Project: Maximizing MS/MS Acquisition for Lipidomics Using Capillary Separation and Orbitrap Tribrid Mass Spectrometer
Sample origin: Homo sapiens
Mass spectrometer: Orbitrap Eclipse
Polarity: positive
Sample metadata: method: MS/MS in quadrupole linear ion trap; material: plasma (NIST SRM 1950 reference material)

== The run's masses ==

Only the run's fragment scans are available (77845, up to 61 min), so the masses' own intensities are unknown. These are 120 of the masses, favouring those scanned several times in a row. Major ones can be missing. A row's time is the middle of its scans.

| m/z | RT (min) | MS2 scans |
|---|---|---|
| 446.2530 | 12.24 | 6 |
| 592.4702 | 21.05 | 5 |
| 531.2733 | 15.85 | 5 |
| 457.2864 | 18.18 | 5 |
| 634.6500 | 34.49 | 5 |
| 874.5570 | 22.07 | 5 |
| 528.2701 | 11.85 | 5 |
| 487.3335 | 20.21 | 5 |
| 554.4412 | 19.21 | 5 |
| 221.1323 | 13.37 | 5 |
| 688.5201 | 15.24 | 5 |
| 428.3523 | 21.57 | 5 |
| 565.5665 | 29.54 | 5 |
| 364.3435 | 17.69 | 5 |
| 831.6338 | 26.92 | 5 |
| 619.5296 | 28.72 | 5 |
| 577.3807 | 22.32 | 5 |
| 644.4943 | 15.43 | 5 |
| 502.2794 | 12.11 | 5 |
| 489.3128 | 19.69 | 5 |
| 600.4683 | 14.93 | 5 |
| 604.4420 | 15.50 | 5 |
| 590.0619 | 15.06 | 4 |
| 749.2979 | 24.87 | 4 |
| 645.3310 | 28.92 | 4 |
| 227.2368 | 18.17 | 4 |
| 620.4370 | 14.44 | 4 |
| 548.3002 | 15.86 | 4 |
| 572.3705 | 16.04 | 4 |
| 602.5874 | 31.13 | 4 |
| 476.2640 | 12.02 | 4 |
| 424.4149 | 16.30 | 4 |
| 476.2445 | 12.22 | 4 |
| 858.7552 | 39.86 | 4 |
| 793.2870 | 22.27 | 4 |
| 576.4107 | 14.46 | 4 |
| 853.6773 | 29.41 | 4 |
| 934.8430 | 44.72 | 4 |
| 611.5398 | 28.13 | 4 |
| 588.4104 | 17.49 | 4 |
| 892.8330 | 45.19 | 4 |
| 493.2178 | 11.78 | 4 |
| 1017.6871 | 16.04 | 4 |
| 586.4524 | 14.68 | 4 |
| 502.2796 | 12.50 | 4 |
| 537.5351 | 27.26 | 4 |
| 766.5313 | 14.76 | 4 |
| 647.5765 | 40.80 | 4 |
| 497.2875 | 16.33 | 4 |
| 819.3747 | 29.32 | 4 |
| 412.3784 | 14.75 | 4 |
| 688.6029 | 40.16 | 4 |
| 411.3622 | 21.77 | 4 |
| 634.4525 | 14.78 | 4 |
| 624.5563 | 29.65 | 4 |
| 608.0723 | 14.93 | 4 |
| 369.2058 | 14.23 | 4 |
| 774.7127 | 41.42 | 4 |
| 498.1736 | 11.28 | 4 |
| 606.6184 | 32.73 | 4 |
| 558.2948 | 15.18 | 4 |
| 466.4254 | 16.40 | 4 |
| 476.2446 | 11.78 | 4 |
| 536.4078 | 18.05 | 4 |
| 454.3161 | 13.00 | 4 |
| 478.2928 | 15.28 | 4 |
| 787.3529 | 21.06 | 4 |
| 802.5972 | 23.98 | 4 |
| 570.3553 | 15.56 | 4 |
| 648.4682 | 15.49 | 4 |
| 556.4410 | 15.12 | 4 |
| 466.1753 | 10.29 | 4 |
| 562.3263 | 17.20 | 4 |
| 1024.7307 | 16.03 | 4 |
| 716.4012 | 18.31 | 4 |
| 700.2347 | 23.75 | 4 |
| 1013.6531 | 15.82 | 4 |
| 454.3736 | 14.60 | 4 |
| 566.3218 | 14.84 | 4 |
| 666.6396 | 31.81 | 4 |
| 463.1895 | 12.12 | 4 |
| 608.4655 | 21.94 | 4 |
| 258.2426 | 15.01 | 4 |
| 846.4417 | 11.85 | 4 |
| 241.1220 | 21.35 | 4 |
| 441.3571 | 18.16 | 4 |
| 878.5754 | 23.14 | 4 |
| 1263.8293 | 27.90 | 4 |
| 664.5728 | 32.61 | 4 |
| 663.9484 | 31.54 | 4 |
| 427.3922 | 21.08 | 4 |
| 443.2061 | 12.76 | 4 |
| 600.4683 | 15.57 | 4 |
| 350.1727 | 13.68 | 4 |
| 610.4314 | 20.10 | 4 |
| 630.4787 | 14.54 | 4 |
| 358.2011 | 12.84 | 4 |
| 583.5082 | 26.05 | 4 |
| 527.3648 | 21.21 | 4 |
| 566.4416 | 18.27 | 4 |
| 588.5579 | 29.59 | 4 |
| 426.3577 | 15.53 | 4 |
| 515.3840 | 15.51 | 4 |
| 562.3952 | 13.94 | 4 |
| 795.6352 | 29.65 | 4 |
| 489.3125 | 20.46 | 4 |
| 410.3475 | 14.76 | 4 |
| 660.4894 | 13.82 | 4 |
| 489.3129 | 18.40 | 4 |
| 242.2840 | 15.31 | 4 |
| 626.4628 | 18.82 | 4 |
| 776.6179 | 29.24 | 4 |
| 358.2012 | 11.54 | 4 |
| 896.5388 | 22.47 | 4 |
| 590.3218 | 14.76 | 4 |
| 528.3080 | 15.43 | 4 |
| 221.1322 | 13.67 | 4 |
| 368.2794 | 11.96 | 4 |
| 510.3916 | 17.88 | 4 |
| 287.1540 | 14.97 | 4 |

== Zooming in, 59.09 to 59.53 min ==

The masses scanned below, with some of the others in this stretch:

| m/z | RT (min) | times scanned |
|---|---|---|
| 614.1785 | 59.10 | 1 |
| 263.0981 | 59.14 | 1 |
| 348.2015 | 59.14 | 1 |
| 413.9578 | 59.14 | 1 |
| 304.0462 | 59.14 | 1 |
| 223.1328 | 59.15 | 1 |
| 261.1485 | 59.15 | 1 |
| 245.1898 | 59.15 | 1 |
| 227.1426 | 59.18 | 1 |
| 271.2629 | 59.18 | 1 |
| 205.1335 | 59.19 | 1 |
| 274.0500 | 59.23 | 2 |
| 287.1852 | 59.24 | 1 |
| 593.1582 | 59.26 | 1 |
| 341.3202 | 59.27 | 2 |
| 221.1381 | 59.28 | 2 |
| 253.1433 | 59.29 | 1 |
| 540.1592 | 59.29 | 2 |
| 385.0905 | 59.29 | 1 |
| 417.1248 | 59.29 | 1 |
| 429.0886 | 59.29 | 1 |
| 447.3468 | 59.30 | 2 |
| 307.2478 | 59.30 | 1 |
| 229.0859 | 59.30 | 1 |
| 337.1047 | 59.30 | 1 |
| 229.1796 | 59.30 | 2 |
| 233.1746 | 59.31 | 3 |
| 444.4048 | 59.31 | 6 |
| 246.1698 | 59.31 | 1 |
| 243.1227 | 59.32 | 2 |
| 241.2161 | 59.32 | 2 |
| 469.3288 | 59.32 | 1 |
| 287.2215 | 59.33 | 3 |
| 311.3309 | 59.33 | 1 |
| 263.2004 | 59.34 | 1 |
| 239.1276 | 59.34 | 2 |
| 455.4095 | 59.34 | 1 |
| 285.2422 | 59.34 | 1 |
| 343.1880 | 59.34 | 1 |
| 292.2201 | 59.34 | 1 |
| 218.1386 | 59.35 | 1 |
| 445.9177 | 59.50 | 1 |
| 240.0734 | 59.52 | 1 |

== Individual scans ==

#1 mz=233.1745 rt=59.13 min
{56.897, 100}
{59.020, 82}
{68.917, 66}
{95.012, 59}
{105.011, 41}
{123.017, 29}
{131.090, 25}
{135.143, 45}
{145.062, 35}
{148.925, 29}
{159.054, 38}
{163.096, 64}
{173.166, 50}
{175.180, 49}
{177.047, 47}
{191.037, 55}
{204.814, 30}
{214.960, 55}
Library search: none. No formula scored well.

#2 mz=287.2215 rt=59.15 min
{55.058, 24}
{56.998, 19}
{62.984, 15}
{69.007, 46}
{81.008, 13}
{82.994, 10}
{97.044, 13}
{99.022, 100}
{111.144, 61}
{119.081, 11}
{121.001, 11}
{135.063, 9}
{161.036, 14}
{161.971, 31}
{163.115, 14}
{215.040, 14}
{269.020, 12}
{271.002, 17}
Best ion formula, uncertain: C16H31O4+. Some main peaks are unassigned, so the spectrum may be mixed.

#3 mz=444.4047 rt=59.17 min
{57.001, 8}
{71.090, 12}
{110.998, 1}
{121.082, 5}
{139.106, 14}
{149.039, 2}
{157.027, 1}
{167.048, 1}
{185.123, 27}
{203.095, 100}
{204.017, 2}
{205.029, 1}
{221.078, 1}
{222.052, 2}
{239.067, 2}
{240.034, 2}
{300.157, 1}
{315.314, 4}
The ion is C26H54NO4+. This scan alone may not settle the call.

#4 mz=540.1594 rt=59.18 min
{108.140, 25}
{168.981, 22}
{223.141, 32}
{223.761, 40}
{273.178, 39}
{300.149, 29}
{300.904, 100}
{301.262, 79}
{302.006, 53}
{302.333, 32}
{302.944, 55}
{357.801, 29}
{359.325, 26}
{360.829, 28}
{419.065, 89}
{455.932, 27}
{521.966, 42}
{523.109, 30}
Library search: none. No formula scored well.

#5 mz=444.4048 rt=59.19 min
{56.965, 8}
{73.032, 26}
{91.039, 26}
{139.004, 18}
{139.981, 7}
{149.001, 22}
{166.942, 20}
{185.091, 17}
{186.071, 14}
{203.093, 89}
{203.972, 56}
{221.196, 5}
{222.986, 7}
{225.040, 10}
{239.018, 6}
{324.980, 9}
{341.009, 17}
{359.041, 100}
Best ion formula, uncertain: C26H54NO4+. Some main peaks are unassigned, so the spectrum may be mixed.

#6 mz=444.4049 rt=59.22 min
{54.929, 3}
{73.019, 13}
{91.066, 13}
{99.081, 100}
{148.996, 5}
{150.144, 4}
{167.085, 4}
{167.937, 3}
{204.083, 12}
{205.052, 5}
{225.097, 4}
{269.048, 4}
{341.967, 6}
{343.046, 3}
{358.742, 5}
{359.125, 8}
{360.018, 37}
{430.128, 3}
Best ion formula, uncertain: C26H54NO4+. This scan alone may not settle the call.
Annotated peaks:
- 99.081: C6H11O+

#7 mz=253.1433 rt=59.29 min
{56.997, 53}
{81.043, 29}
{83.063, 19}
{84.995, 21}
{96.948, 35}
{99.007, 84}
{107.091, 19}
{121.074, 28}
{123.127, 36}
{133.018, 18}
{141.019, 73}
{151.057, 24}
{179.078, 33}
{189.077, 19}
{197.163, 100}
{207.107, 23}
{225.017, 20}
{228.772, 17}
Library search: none. No formula scored well.

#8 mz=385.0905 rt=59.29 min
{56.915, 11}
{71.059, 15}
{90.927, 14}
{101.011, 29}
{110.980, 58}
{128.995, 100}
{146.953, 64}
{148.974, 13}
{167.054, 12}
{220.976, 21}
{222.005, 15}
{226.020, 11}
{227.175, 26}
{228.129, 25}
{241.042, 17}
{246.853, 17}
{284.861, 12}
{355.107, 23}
Reads as siloxane background ion. This scan alone may not settle the call.

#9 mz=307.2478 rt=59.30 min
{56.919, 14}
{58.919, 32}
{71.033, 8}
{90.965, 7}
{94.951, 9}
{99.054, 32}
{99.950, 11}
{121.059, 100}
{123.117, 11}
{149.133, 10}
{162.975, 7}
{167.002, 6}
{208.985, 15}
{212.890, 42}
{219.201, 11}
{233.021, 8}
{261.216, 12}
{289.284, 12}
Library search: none. No formula scored well.

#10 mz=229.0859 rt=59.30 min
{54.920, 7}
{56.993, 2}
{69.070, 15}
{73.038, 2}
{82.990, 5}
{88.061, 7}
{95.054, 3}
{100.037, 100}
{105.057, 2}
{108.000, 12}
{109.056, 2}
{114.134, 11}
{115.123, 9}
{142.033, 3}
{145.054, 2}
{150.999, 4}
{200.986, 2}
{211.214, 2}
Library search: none. No formula scored well.

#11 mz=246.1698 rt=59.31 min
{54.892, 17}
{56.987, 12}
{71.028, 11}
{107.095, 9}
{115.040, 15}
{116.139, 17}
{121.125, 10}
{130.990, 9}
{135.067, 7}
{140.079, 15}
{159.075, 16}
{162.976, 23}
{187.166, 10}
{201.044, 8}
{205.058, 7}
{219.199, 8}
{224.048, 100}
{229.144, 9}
Best ion formula, uncertain: C12H24NO4+. Some main peaks are unassigned, so the spectrum may be mixed.

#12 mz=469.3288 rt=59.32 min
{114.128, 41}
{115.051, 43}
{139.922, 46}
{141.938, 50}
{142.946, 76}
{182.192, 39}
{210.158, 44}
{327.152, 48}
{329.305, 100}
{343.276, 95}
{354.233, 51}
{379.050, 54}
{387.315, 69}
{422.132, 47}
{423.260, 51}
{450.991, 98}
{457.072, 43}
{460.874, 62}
Best ion formula, uncertain: C28H46NaO4+. This ion alone may not settle the call. Some main peaks are unassigned, so the spectrum may be mixed.

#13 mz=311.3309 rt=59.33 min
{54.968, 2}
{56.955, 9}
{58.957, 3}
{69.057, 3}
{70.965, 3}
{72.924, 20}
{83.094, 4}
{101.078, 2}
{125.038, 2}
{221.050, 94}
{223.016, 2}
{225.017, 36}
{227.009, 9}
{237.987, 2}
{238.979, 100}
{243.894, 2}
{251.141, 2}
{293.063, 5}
Reads as siloxane background ion. This scan alone may not settle the call.

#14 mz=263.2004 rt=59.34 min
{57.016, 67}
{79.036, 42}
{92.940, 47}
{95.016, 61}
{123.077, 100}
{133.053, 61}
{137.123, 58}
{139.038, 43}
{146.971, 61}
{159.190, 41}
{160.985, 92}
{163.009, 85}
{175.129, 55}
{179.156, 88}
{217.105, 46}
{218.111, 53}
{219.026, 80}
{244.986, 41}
Best ion formula, uncertain: C17H27O2+. Some main peaks are unassigned, so the spectrum may be mixed.

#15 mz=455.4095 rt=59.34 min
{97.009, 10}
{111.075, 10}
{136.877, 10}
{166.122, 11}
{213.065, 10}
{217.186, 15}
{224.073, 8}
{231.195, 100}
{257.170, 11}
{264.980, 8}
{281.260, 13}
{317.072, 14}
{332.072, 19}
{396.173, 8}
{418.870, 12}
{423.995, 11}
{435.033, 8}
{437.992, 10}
Best ion formula, uncertain: C28H55O4+.

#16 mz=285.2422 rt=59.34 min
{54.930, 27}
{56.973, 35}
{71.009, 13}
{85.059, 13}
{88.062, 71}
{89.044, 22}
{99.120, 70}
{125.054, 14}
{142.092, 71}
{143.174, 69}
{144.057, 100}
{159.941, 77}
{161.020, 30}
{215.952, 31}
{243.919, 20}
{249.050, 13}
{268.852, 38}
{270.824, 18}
Best ion formula, uncertain: C17H33O3+. Some main peaks are unassigned, so the spectrum may be mixed.

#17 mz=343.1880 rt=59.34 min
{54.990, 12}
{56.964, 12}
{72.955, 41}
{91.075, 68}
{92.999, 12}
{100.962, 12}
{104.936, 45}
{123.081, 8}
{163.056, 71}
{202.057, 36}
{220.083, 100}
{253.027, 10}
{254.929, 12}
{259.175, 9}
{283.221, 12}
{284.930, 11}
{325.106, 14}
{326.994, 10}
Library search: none. No formula scored well.

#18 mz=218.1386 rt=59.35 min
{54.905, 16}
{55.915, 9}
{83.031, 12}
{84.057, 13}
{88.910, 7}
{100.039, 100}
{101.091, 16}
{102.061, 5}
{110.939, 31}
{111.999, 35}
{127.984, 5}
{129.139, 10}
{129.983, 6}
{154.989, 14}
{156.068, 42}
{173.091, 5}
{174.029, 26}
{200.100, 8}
The ion is C10H20NO4+. Some main peaks are unassigned, so the spectrum may be mixed.

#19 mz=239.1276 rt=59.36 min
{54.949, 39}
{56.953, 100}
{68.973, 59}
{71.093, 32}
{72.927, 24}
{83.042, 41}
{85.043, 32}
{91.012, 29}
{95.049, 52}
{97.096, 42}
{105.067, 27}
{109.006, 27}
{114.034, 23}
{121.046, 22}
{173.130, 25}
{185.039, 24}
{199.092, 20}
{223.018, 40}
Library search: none. No formula scored well.

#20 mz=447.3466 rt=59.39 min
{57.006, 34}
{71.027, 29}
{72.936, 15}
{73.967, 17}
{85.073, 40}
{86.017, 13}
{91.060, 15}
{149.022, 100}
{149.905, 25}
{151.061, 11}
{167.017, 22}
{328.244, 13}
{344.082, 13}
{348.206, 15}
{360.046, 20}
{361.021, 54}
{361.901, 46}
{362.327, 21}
[M+H]+ of C28H46O4; a weak lead is Didecyl phthalate, CCCCCCCCCCOC(=O)c1ccccc1C(=O)OCCCCCCCCCC or something close to it. Some main peaks are unassigned, so the spectrum may be mixed.

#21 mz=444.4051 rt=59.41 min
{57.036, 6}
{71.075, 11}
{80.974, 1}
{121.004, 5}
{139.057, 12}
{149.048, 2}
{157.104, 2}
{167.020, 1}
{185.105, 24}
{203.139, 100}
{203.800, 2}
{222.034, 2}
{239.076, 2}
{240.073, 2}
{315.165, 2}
Best ion formula, uncertain: C26H54NO4+. This scan alone may not settle the call. Some main peaks are unassigned, so the spectrum may be mixed.

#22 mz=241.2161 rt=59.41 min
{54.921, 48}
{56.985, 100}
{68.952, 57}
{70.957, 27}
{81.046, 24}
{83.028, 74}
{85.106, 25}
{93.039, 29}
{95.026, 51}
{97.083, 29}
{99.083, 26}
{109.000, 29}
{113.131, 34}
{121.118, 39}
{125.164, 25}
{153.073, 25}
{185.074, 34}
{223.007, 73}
Best ion formula, uncertain: C15H29O2+. Some main peaks are unassigned, so the spectrum may be mixed.

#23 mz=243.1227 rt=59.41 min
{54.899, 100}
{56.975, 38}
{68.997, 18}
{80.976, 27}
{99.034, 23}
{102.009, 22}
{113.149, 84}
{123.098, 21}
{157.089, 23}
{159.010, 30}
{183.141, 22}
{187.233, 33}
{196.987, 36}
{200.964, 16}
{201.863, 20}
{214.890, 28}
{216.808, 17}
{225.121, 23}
Best ion formula, uncertain: C12H19O5+. This ion alone may not settle the call. Some main peaks are unassigned, so the spectrum may be mixed.

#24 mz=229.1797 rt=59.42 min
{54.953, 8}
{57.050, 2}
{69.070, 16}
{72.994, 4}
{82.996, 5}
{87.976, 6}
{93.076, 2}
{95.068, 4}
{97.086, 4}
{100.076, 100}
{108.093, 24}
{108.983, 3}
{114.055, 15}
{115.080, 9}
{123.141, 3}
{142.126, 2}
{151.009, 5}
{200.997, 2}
Best ion formula, uncertain: C13H25O3+. Some main peaks are unassigned, so the spectrum may be mixed.

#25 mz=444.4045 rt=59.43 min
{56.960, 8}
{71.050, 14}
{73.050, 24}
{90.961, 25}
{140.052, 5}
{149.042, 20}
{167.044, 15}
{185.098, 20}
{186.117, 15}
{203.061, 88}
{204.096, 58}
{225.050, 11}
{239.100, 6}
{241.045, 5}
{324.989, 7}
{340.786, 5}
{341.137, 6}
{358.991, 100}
The ion is C26H54NO4+. This scan alone may not settle the call. Some main peaks are unassigned, so the spectrum may be mixed.

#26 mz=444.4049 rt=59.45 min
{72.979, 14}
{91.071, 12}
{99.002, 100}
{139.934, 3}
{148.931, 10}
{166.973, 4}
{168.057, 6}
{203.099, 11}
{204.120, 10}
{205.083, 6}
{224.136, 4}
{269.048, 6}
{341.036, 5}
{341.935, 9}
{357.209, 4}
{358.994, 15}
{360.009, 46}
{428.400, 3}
Best ion formula, uncertain: C26H54NO4+. Some main peaks are unassigned, so the spectrum may be mixed.

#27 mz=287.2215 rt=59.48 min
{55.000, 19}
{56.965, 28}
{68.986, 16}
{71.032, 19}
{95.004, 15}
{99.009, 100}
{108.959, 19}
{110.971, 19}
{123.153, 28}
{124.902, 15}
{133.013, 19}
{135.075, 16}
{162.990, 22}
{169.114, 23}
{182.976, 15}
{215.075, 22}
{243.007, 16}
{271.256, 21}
Best ion formula, uncertain: C16H31O4+. Some main peaks are unassigned, so the spectrum may be mixed.

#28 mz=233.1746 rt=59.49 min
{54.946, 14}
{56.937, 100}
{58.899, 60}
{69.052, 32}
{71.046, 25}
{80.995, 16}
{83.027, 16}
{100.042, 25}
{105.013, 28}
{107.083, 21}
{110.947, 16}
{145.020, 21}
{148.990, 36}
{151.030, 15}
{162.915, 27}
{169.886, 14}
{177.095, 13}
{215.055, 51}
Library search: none. No formula scored well.

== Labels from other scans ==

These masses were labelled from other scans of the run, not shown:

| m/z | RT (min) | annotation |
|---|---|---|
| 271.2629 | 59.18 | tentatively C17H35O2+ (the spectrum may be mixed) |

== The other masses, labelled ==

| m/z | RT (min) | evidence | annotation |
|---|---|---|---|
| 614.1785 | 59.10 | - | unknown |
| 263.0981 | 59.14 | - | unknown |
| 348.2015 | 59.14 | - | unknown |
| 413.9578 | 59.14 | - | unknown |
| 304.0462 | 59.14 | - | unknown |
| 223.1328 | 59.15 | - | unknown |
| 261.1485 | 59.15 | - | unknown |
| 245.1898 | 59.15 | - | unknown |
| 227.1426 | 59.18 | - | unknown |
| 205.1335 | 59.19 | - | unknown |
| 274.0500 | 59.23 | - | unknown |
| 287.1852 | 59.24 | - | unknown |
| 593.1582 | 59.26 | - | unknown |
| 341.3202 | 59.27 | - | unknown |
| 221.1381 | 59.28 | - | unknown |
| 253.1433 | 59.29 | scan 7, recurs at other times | unknown (perhaps background, or a peak's tail) |
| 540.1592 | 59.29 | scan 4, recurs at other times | unknown (perhaps background, or a peak's tail) |
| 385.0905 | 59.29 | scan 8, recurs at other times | probably a siloxane background ion (perhaps background, or a peak's tail) |
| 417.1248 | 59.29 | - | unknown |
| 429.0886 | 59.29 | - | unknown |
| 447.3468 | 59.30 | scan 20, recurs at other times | tentatively Didecyl phthalate or an isomer, C28H46O4 [M+H]+ (the spectrum may be mixed), usually a lab contaminant (perhaps background, or a peak's tail) |
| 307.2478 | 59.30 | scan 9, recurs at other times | unknown (perhaps background, or a peak's tail) |
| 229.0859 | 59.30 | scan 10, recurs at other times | unknown (perhaps background, or a peak's tail) |
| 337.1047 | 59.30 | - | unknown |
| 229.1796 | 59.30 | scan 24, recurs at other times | tentatively C13H25O3+ (the spectrum may be mixed) (perhaps background, or a peak's tail) |
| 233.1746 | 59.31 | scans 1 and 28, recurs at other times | unknown (perhaps background, or a peak's tail) |
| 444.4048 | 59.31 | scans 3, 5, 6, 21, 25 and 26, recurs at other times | probably C26H54NO4+ (perhaps background, or a peak's tail) |
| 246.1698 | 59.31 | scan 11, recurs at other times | tentatively C12H24NO4+ (the spectrum may be mixed) (perhaps background, or a peak's tail) |
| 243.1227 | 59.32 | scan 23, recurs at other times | tentatively C12H19O5+ (the spectrum may be mixed) (perhaps background, or a peak's tail) |
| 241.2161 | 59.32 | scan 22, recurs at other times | tentatively C15H29O2+ (the spectrum may be mixed) (perhaps background, or a peak's tail) |
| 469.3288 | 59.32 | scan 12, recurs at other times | tentatively C28H46NaO4+ (the spectrum may be mixed) (perhaps background, or a peak's tail) |
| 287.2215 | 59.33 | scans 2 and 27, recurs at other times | tentatively C16H31O4+ (the spectrum may be mixed) (perhaps background, or a peak's tail) |
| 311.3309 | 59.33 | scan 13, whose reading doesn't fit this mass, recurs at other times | unknown (perhaps background, or a peak's tail) |
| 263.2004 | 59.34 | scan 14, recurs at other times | tentatively C17H27O2+ (the spectrum may be mixed) (perhaps background, or a peak's tail) |
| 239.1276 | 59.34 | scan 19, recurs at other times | unknown (perhaps background, or a peak's tail) |
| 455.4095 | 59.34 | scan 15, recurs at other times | tentatively C28H55O4+ (perhaps background, or a peak's tail) |
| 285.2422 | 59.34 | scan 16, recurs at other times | tentatively C17H33O3+ (the spectrum may be mixed) (perhaps background, or a peak's tail) |
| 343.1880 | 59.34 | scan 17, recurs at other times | unknown (perhaps background, or a peak's tail) |
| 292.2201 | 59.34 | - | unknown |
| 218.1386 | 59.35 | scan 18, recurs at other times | probably C10H20NO4+ (the spectrum may be mixed) (perhaps background, or a peak's tail) |
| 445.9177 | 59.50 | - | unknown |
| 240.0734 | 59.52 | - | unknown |